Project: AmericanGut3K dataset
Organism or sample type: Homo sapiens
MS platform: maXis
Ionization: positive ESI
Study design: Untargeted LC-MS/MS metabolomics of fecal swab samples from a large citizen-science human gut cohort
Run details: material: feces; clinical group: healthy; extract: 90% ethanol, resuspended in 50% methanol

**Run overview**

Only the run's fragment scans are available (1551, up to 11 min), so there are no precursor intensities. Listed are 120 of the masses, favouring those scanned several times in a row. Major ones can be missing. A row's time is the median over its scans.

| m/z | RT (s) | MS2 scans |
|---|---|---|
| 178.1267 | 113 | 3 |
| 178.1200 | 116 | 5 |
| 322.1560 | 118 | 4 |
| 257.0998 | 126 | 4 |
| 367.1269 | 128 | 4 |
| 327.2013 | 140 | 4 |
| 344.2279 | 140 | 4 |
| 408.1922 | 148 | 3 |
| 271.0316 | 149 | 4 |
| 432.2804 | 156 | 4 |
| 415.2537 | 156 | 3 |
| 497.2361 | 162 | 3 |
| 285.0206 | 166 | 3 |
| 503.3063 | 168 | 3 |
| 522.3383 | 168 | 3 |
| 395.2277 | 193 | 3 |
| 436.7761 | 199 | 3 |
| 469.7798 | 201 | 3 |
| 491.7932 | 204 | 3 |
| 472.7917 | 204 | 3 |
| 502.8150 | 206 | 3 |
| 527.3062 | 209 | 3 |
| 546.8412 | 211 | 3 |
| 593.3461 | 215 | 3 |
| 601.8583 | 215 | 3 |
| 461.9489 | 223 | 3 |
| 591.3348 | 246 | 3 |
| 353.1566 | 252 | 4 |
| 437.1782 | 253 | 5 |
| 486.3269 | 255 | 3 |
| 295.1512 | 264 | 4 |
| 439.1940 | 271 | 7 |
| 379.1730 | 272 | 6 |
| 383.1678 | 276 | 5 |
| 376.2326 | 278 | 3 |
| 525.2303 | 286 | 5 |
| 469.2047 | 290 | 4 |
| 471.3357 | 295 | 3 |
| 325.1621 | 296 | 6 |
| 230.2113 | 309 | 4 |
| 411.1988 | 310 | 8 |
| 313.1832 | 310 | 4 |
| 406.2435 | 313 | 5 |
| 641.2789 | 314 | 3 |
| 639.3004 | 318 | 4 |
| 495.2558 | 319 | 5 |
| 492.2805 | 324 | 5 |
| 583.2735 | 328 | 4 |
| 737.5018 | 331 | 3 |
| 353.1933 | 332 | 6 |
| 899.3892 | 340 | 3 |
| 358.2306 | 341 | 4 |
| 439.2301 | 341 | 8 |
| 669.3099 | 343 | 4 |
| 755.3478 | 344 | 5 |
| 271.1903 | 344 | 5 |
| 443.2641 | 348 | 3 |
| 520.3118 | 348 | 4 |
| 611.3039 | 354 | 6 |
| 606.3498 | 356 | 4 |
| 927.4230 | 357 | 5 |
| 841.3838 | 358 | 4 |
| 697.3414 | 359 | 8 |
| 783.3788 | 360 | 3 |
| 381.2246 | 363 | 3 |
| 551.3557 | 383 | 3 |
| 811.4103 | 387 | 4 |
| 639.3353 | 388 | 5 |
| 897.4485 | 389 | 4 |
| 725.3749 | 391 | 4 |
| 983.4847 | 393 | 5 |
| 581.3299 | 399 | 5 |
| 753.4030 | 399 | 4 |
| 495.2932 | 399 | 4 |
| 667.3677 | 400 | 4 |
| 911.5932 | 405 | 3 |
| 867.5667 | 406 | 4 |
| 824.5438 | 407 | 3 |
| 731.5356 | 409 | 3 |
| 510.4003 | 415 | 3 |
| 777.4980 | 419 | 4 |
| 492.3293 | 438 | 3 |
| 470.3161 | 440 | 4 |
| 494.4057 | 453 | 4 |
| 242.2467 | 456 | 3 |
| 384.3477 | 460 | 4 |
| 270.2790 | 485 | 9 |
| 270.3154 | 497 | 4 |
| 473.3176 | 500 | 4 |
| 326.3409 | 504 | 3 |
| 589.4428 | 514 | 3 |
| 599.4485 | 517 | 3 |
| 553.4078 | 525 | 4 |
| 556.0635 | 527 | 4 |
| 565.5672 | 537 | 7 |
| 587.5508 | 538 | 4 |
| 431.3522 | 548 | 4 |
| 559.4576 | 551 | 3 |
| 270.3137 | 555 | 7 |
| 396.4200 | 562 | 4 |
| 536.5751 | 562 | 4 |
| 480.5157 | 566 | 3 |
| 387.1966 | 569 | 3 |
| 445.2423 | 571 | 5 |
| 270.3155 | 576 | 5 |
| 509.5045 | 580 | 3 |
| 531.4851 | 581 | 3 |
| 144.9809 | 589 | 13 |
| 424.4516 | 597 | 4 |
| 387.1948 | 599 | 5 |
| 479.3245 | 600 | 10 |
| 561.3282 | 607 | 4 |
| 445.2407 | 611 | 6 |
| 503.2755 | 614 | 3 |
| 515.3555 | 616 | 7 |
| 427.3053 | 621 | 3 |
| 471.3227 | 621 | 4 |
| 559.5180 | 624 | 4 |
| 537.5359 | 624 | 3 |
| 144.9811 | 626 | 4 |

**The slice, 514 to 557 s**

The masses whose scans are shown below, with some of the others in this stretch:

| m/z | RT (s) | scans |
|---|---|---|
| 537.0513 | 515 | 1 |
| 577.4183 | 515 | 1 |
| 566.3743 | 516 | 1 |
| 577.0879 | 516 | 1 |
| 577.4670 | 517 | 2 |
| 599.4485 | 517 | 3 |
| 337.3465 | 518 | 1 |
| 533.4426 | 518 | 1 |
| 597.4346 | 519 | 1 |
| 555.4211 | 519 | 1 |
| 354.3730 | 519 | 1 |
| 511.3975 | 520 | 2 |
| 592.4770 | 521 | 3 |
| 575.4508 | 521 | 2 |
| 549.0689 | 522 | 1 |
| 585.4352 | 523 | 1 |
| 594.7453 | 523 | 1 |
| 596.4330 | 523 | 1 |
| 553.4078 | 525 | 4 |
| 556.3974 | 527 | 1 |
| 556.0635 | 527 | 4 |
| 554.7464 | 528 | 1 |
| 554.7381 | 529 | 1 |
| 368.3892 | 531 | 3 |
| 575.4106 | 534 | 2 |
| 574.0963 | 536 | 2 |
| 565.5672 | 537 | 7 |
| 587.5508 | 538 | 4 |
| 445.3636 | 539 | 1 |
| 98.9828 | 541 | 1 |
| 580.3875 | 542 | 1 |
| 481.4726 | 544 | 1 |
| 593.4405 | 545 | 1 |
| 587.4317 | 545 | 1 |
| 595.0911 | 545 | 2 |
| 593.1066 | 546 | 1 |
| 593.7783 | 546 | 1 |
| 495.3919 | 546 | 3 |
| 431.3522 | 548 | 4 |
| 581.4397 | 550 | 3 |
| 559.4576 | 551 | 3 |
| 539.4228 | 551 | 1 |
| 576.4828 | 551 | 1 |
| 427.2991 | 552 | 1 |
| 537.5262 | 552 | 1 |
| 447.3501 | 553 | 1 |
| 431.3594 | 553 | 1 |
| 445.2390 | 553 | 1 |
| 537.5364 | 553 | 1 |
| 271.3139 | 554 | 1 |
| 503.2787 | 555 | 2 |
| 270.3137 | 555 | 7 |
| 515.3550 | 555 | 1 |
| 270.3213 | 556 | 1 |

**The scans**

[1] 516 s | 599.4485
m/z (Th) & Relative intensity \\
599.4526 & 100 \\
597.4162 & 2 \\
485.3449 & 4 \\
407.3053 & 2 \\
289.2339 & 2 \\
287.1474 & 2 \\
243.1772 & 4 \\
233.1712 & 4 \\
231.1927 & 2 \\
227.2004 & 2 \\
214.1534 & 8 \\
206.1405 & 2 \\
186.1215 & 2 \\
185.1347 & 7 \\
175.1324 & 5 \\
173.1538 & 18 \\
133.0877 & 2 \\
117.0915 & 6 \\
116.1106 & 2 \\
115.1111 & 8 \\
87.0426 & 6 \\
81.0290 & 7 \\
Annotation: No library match. Formula: undetermined. Small ions: 173.1538 C10H21O2+, 117.0915 C6H13O2+.

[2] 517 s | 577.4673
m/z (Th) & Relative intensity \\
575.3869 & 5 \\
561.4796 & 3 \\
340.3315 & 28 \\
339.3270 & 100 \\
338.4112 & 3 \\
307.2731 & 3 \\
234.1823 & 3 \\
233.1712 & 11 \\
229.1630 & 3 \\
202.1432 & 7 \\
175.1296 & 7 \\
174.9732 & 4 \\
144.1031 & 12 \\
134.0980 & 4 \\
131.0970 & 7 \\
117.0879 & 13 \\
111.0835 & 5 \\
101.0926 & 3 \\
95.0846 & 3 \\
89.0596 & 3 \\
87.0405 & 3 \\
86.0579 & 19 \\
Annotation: Tentative composition C32H65O8+. A better scan would help confirm this. Confidence 0.81.
Annotated peaks:
- 339.3270 C22H43O2+
Ranked candidates for C32H64O8 [M+H]+:
- 10% CCCCCCCCCCCCCCCCCC(=O)OCCCCOCCOCCOCCOCCOCCO
- 3% CCCCCCCCC=CCCCCCCCCOCCOCCOCCOCCOCCOCCOCCO
- 87% none of these

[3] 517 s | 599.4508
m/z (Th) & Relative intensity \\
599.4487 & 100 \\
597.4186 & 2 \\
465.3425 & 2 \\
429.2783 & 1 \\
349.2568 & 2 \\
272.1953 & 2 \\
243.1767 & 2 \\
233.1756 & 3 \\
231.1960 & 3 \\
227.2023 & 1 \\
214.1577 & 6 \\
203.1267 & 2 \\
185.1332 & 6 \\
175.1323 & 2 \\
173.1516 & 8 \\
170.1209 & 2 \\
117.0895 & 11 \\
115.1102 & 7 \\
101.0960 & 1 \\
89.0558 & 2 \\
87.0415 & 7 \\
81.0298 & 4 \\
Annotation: Tentative composition C32H64NaO8+. A better scan would help confirm this.

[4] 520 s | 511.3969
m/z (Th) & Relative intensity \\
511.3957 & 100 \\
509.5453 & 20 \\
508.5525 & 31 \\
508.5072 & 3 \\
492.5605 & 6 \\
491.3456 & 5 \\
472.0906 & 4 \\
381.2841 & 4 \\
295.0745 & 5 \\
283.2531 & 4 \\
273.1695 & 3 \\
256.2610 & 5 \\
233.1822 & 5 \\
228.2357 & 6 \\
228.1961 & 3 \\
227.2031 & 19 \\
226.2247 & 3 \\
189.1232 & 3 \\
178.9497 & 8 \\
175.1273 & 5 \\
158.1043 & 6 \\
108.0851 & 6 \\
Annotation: Tentative composition C28H56NaO6+. A better scan would help confirm this.

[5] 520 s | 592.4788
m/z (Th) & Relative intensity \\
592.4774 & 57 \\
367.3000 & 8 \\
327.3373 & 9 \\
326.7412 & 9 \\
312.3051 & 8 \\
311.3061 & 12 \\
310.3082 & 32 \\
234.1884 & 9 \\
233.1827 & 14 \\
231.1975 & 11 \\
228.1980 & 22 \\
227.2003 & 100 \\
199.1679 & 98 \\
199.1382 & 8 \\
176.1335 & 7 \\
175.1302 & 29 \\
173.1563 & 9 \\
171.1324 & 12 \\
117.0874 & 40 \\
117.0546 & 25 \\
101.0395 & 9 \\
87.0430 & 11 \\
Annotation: Tentative composition C32H66NO8+. Another ion of the same compound would help confirm this. Confidence 0.73.
Annotated peaks:
- 87.0430 C4H7O2+
- 117.0546 C5H9O3+
- 199.1679 C12H23O2+
- 227.2003 C14H27O2+
- 231.1975 C16H25N+•
- 310.3082 C20H40NO+
- 592.4774 C32H66NO8+ precursor

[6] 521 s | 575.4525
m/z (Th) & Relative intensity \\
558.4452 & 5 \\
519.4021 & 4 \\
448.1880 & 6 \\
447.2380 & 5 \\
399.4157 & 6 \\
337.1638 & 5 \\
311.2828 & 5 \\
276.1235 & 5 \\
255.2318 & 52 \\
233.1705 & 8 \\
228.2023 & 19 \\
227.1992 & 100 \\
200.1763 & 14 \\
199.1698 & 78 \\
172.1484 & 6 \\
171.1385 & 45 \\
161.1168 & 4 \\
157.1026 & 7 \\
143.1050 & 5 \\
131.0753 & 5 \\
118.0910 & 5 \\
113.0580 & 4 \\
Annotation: [M+H]+ of C32H62O8; a weak lead is CCCCCCCCCCCC(=O)OCCOCCOCCOCCOCCOC(=O)CCCCCCCCC or something close to it. Confidence 0.68. Likely class: Glycerolipids.
Annotated peaks:
- 161.1168 C8H17O3+
- 171.1385 C10H19O2+
- 199.1698 C12H23O2+
- 227.1992 C14H27O2+
- 255.2318 C16H31O2+

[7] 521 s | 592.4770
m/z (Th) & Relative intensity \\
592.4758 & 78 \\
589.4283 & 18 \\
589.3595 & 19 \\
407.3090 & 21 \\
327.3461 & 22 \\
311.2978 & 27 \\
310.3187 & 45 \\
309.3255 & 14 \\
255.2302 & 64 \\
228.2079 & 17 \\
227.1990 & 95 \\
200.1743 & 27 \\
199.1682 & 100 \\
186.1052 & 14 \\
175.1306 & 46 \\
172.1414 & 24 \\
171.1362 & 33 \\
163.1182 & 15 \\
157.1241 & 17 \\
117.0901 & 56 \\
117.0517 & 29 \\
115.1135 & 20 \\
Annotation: Appears at about the same time as scan 6, and the two masses fit one molecule, C32H62O8, as [M+H]+ there and [M+NH4]+ here. The ion is then C32H66NO8+.

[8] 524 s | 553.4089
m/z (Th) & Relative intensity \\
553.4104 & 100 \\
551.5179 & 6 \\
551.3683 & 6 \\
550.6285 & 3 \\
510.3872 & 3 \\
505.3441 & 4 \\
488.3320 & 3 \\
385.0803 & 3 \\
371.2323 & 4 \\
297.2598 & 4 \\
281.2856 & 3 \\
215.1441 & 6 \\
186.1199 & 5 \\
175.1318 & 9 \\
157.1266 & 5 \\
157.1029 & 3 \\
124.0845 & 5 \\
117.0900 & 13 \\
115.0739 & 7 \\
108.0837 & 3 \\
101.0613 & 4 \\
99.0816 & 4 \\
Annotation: Tentative composition C30H58NaO7+. Another ion of the same compound would help confirm this.

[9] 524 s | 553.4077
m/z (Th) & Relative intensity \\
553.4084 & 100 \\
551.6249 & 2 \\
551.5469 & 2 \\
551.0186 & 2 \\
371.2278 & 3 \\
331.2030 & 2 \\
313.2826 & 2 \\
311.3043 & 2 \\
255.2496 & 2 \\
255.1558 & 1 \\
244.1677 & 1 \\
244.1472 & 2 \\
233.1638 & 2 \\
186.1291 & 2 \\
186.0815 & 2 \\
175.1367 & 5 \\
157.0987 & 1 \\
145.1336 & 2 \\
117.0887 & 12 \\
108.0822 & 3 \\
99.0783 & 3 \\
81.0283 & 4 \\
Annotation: Tentative composition C30H58NaO7+. Another ion of the same compound would help confirm this.

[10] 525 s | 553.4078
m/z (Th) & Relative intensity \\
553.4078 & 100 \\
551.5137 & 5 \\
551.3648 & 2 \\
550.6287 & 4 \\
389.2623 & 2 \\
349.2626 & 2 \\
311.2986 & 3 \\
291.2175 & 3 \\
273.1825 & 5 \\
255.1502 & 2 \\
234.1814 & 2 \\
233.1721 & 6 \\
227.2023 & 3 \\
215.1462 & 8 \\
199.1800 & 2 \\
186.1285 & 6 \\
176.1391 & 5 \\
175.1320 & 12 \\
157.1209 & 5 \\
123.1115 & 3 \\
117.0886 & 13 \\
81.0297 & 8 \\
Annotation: Tentative composition C30H58NaO7+. Another ion of the same compound would help confirm this.

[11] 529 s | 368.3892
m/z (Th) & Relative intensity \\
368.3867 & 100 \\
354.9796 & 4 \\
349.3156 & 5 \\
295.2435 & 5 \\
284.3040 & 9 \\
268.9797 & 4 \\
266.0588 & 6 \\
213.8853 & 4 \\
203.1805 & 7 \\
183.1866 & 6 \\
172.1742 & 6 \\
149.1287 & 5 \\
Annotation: The ion is C24H50NO+. A better scan would help confirm this.

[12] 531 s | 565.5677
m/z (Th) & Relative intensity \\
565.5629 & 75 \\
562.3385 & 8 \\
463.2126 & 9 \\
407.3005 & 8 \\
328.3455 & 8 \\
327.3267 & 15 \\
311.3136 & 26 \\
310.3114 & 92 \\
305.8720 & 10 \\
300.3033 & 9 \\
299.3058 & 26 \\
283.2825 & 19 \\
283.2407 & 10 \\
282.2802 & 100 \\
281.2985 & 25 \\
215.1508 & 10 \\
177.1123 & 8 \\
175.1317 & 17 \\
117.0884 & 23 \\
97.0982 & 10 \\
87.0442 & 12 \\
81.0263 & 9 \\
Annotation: Tentative composition C36H73N2O2+. A better scan would help confirm this. Confidence 0.82.
Annotated peaks:
- 87.0442 C4H7O2+
- 282.2802 C18H36NO+
- 283.2407 C21H31+
- 299.3058 C18H39N2O+
- 310.3114 C20H40NO+
- 327.3267 C21H43O2+
- 565.5629 C36H73N2O2+ precursor
Ranked candidates for C36H72N2O2 [M+H]+:
- 23% N-[2-(hexadecanoylamino)ethyl]octadecanamide, CCCCCCCCCCCCCCCCCC(=O)NCCNC(=O)CCCCCCCCCCCCCCC
- 4% N-[4-(hexadecanoylamino)butyl]hexadecanamide, CCCCCCCCCCCCCCCC(=O)NCCCCNC(=O)CCCCCCCCCCCCCCC
- 73% none of these

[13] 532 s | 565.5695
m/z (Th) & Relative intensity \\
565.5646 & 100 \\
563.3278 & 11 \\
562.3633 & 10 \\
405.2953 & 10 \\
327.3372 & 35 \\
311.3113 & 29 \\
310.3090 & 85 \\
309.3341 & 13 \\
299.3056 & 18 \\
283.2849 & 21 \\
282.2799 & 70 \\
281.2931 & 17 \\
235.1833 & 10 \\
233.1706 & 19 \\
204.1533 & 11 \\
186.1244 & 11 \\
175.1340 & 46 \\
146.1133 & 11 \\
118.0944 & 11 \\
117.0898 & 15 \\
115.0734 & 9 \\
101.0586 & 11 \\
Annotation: Likely N-[2-(hexadecanoylamino)ethyl]octadecanamide, CCCCCCCCCCCCCCCCCC(=O)NCCNC(=O)CCCCCCCCCCCCCCC or a close isomer (C36H72N2O2, [M+H]+). A better scan would help confirm this. Confidence 0.73.
Annotated peaks:
- 101.0586 C5H9O2+
- 117.0898 C6H13O2+
- 281.2931 C18H37N2+
- 282.2799 C18H36NO+
- 299.3056 C18H39N2O+
- 310.3090 C20H40NO+
- 327.3372 C20H43N2O+
- 565.5646 C36H73N2O2+ precursor

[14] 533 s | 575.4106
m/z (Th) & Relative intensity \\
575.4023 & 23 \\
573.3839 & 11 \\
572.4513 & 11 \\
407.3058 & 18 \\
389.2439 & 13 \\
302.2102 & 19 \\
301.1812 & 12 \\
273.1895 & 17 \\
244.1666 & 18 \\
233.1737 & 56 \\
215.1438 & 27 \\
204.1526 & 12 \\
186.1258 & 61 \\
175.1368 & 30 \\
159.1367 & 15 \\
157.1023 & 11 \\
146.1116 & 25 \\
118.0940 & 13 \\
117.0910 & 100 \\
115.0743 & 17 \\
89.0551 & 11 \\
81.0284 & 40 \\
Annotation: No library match. Formula: undetermined.

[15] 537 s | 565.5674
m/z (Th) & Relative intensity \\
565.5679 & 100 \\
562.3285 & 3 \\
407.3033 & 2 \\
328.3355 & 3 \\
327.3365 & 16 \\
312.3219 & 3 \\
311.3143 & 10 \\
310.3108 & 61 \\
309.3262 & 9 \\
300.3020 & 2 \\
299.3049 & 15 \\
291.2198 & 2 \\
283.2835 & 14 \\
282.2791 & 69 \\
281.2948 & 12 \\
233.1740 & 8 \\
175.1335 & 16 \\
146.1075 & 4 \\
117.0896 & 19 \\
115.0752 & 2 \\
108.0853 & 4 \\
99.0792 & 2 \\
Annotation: Likely N-[2-(hexadecanoylamino)ethyl]octadecanamide, CCCCCCCCCCCCCCCCCC(=O)NCCNC(=O)CCCCCCCCCCCCCCC or a close isomer (C36H72N2O2, [M+H]+). Confidence 0.78.
Annotated peaks:
- 281.2948 C18H37N2+
- 282.2791 C18H36NO+
- 299.3049 C18H39N2O+
- 309.3262 C20H41N2+
- 310.3108 C20H40NO+
- 327.3365 C20H43N2O+
- 565.5679 C36H73N2O2+ precursor

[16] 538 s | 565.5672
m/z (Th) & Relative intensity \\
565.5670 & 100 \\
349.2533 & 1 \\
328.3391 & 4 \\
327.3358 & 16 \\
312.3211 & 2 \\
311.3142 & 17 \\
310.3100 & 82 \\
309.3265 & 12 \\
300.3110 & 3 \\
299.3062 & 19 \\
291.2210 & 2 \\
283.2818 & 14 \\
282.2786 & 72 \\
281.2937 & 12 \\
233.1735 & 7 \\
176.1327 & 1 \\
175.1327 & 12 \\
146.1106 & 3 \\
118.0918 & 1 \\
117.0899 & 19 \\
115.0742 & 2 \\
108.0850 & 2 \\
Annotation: Likely N-[2-(hexadecanoylamino)ethyl]octadecanamide, CCCCCCCCCCCCCCCCCC(=O)NCCNC(=O)CCCCCCCCCCCCCCC or a close isomer (C36H72N2O2, [M+H]+). Confidence 0.78.
Annotated peaks:
- 117.0899 C6H13O2+
- 281.2937 C18H37N2+
- 282.2786 C18H36NO+
- 299.3062 C18H39N2O+
- 309.3265 C20H41N2+
- 310.3100 C20H40NO+
- 327.3358 C20H43N2O+
- 565.5670 C36H73N2O2+ precursor

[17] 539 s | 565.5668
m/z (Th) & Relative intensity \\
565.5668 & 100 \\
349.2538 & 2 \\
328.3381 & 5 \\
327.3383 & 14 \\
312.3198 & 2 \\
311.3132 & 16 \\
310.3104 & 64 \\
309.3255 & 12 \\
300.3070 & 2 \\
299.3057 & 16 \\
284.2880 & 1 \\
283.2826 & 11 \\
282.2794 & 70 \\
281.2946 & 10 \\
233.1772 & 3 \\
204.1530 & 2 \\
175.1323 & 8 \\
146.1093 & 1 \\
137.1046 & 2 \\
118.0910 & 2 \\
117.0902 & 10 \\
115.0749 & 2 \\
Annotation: Likely N-[2-(hexadecanoylamino)ethyl]octadecanamide, CCCCCCCCCCCCCCCCCC(=O)NCCNC(=O)CCCCCCCCCCCCCCC or a close isomer (C36H72N2O2, [M+H]+). Confidence 0.72.
Annotated peaks:
- 117.0902 C6H13O2+
- 281.2946 C18H37N2+
- 282.2794 C18H36NO+
- 299.3057 C18H39N2O+
- 309.3255 C20H41N2+
- 310.3104 C20H40NO+
- 327.3383 C20H43N2O+
- 565.5668 C36H73N2O2+ precursor

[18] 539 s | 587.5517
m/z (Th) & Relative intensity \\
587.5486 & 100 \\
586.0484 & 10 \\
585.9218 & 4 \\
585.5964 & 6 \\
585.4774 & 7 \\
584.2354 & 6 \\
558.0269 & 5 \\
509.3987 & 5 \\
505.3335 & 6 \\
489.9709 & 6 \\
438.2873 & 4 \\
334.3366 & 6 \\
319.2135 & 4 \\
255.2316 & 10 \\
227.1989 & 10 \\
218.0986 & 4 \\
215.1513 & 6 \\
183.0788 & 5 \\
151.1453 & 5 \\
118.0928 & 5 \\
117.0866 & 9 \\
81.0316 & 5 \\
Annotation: Comes out with scan 13, and together they fit one molecule, C36H72N2O2, as [M+H]+ there and [M+Na]+ here. The ion is then C36H72N2NaO2+.

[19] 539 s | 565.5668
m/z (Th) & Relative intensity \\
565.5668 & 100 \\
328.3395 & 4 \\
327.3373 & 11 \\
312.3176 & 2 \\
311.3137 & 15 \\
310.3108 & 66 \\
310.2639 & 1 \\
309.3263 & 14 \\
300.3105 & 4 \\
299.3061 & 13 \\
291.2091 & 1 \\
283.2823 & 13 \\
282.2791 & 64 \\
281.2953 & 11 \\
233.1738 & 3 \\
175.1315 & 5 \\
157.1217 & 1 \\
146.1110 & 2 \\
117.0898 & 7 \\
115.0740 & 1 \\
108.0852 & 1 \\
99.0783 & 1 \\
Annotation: Likely N-[2-(hexadecanoylamino)ethyl]octadecanamide, CCCCCCCCCCCCCCCCCC(=O)NCCNC(=O)CCCCCCCCCCCCCCC or a close isomer (C36H72N2O2, [M+H]+). Confidence 0.73.
Annotated peaks:
- 117.0898 C6H13O2+
- 281.2953 C18H37N2+
- 282.2791 C18H36NO+
- 299.3061 C18H39N2O+
- 309.3263 C20H41N2+
- 310.3108 C20H40NO+
- 327.3373 C20H43N2O+
- 565.5668 C36H73N2O2+ precursor

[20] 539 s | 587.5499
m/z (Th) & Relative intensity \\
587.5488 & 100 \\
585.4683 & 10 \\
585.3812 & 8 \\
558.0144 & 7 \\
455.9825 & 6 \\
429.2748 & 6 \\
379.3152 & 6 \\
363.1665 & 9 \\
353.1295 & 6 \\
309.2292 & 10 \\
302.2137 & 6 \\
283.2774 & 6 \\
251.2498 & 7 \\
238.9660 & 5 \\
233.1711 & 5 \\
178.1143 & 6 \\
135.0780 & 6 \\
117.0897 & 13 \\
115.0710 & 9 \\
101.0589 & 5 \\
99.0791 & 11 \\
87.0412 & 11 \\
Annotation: Appears at about the same time as scan 13, and together they fit one molecule, C36H72N2O2, as [M+H]+ there and [M+Na]+ here. So this ion is probably C36H72N2NaO2+.

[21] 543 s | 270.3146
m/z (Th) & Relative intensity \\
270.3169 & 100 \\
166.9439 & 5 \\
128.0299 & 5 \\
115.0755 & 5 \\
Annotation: Tentative composition C18H40N+. A better scan would help confirm this.

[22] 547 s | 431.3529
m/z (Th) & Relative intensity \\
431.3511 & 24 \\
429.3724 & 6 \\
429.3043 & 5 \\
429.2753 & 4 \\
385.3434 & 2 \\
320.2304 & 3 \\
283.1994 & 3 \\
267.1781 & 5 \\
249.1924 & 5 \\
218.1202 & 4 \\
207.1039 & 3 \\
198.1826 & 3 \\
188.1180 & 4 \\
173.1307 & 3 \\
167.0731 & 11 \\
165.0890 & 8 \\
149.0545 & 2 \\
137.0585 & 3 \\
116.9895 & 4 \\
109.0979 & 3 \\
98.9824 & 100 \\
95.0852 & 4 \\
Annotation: The ion is C28H47O3+. A better scan would help confirm this. Some main peaks are unassigned, so the spectrum may be mixed.

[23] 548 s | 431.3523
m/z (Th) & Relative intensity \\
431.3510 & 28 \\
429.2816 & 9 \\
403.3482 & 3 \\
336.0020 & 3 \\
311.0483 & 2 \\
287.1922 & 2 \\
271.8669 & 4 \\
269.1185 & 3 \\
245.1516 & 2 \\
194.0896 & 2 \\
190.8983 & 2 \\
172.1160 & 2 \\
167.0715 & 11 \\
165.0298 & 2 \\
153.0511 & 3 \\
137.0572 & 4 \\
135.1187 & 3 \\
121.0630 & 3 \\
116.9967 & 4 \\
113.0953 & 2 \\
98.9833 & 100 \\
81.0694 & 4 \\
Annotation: The ion is C28H47O3+. A better scan would help confirm this. Some main peaks are unassigned, so the spectrum may be mixed.

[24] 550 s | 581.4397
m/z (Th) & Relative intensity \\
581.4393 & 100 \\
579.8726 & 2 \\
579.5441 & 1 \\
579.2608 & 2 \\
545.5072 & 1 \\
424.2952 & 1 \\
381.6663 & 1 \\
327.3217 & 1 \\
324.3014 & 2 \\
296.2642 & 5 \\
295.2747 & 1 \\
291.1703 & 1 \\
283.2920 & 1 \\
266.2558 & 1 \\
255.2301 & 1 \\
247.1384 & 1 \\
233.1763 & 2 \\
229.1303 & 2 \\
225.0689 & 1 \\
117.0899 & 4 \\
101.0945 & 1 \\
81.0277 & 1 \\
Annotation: Tentative composition C32H62NaO7+. A better scan would help confirm this.

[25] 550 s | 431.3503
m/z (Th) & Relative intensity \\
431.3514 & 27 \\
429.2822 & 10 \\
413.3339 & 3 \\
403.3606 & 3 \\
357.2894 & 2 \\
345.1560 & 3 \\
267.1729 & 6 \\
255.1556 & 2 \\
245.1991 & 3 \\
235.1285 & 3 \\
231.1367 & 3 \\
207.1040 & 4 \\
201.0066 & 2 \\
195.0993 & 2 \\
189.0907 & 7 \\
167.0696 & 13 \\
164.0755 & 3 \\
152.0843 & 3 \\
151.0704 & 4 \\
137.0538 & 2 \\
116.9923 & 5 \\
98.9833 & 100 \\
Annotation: Tentative composition C28H47O3+. A better scan would help confirm this. Some main peaks are unassigned, so the spectrum may be mixed.

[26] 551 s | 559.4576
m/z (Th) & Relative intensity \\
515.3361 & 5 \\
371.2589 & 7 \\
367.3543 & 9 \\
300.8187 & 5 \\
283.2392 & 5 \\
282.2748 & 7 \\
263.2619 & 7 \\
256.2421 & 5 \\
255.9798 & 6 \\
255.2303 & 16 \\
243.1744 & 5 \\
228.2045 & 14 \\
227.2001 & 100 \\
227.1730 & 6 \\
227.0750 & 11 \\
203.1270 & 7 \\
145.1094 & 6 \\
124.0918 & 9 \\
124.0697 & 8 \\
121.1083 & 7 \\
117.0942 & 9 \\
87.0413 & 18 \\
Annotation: Tentative composition C32H63O7+. Confidence 0.81.
Annotated peaks:
- 203.1270 C10H19O4+
- 227.2001 C14H27O2+
- 243.1744 C17H23O+
- 255.2303 C16H31O2+
- 367.3543 C24H47O2+ (C8H16O5 lost)

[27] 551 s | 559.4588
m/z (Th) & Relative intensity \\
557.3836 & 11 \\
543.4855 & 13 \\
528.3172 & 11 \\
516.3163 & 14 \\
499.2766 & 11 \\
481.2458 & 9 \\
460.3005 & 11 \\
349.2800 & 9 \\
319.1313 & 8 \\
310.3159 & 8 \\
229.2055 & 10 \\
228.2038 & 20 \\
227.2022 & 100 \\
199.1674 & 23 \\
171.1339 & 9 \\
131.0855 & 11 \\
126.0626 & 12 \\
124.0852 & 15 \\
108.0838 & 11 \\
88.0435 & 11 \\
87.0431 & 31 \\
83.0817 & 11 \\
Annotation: Tentative composition C32H63O7+.

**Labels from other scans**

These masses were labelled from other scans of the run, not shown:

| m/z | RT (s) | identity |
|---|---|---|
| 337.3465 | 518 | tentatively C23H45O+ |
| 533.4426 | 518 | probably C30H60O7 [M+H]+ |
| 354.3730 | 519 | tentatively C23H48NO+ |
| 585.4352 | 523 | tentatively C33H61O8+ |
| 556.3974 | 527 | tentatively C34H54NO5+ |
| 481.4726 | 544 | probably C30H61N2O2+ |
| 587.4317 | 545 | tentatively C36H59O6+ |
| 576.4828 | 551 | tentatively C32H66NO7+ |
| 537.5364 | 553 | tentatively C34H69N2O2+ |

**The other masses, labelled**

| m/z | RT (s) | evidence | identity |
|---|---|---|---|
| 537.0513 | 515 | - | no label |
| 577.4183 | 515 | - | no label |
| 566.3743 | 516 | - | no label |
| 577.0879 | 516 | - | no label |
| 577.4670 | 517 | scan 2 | tentatively C32H65O8+ |
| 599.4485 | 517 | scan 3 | tentatively C32H64NaO8+ |
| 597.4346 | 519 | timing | probably [M+Na]+ of the molecule that gives 575.4508 (C32H62O8), usually a lab contaminant |
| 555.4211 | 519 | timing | probably [M+Na]+ of the molecule that gives 533.4426 (C30H60O7) |
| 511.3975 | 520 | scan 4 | tentatively C28H56NaO6+ |
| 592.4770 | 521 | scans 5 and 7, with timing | probably [M+NH4]+ of the molecule that gives 575.4508 (C32H62O8), usually a lab contaminant |
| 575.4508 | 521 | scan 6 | tentatively CCCCCCCCCCCC(=O)OCCOCCOCCOCCOCCOC(=O)CCCCCCCCC or an isomer, C32H62O8 [M+H]+, usually a lab contaminant |
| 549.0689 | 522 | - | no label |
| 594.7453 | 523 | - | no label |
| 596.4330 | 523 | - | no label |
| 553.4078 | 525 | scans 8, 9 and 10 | tentatively C30H58NaO7+ |
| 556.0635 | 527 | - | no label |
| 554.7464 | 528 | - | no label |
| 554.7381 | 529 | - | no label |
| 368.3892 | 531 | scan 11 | probably C24H50NO+ |
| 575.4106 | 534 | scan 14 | no label |
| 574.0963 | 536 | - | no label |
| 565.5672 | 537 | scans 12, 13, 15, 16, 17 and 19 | likely N-[2-(hexadecanoylamino)ethyl]octadecanamide or an isomer, C36H72N2O2 [M+H]+, usually a lab contaminant |
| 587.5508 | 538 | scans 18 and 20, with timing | probably [M+Na]+ of the molecule that gives 565.5672 (likely N-[2-(hexadecanoylamino)ethyl]octadecanamide or an isomer), usually a lab contaminant |
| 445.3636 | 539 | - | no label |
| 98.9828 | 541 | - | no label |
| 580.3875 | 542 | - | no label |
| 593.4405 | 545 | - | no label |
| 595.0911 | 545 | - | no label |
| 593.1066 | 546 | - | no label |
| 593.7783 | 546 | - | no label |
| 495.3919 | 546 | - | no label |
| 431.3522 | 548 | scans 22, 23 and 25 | probably C28H47O3+ (the spectrum may be mixed) |
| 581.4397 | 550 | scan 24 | tentatively C32H62NaO7+ |
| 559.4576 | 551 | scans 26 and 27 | tentatively C32H63O7+ |
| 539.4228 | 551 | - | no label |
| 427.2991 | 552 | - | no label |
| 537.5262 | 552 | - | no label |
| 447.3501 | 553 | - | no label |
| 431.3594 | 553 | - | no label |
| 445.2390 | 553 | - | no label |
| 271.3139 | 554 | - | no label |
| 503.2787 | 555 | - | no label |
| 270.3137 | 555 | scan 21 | tentatively C18H40N+ |
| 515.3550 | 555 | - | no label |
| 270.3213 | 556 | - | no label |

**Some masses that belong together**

- At 518 s, 2 masses probably come from one molecule, C30H60O7: 533.4426 [M+H]+ and 555.4211 [M+Na]+.
- At 521 s, 3 masses probably come from one molecule, tentatively CCCCCCCCCCCC(=O)OCCOCCOCCOCCOCCOC(=O)CCCCCCCCC or an isomer (C32H62O8), usually a lab contaminant: 575.4508 [M+H]+, 597.4346 [M+Na]+ and 592.4770 [M+NH4]+.
- At 537 s, 2 masses probably come from one molecule, likely N-[2-(hexadecanoylamino)ethyl]octadecanamide or an isomer (C36H72N2O2), usually a lab contaminant: 565.5672 [M+H]+ and 587.5508 [M+Na]+.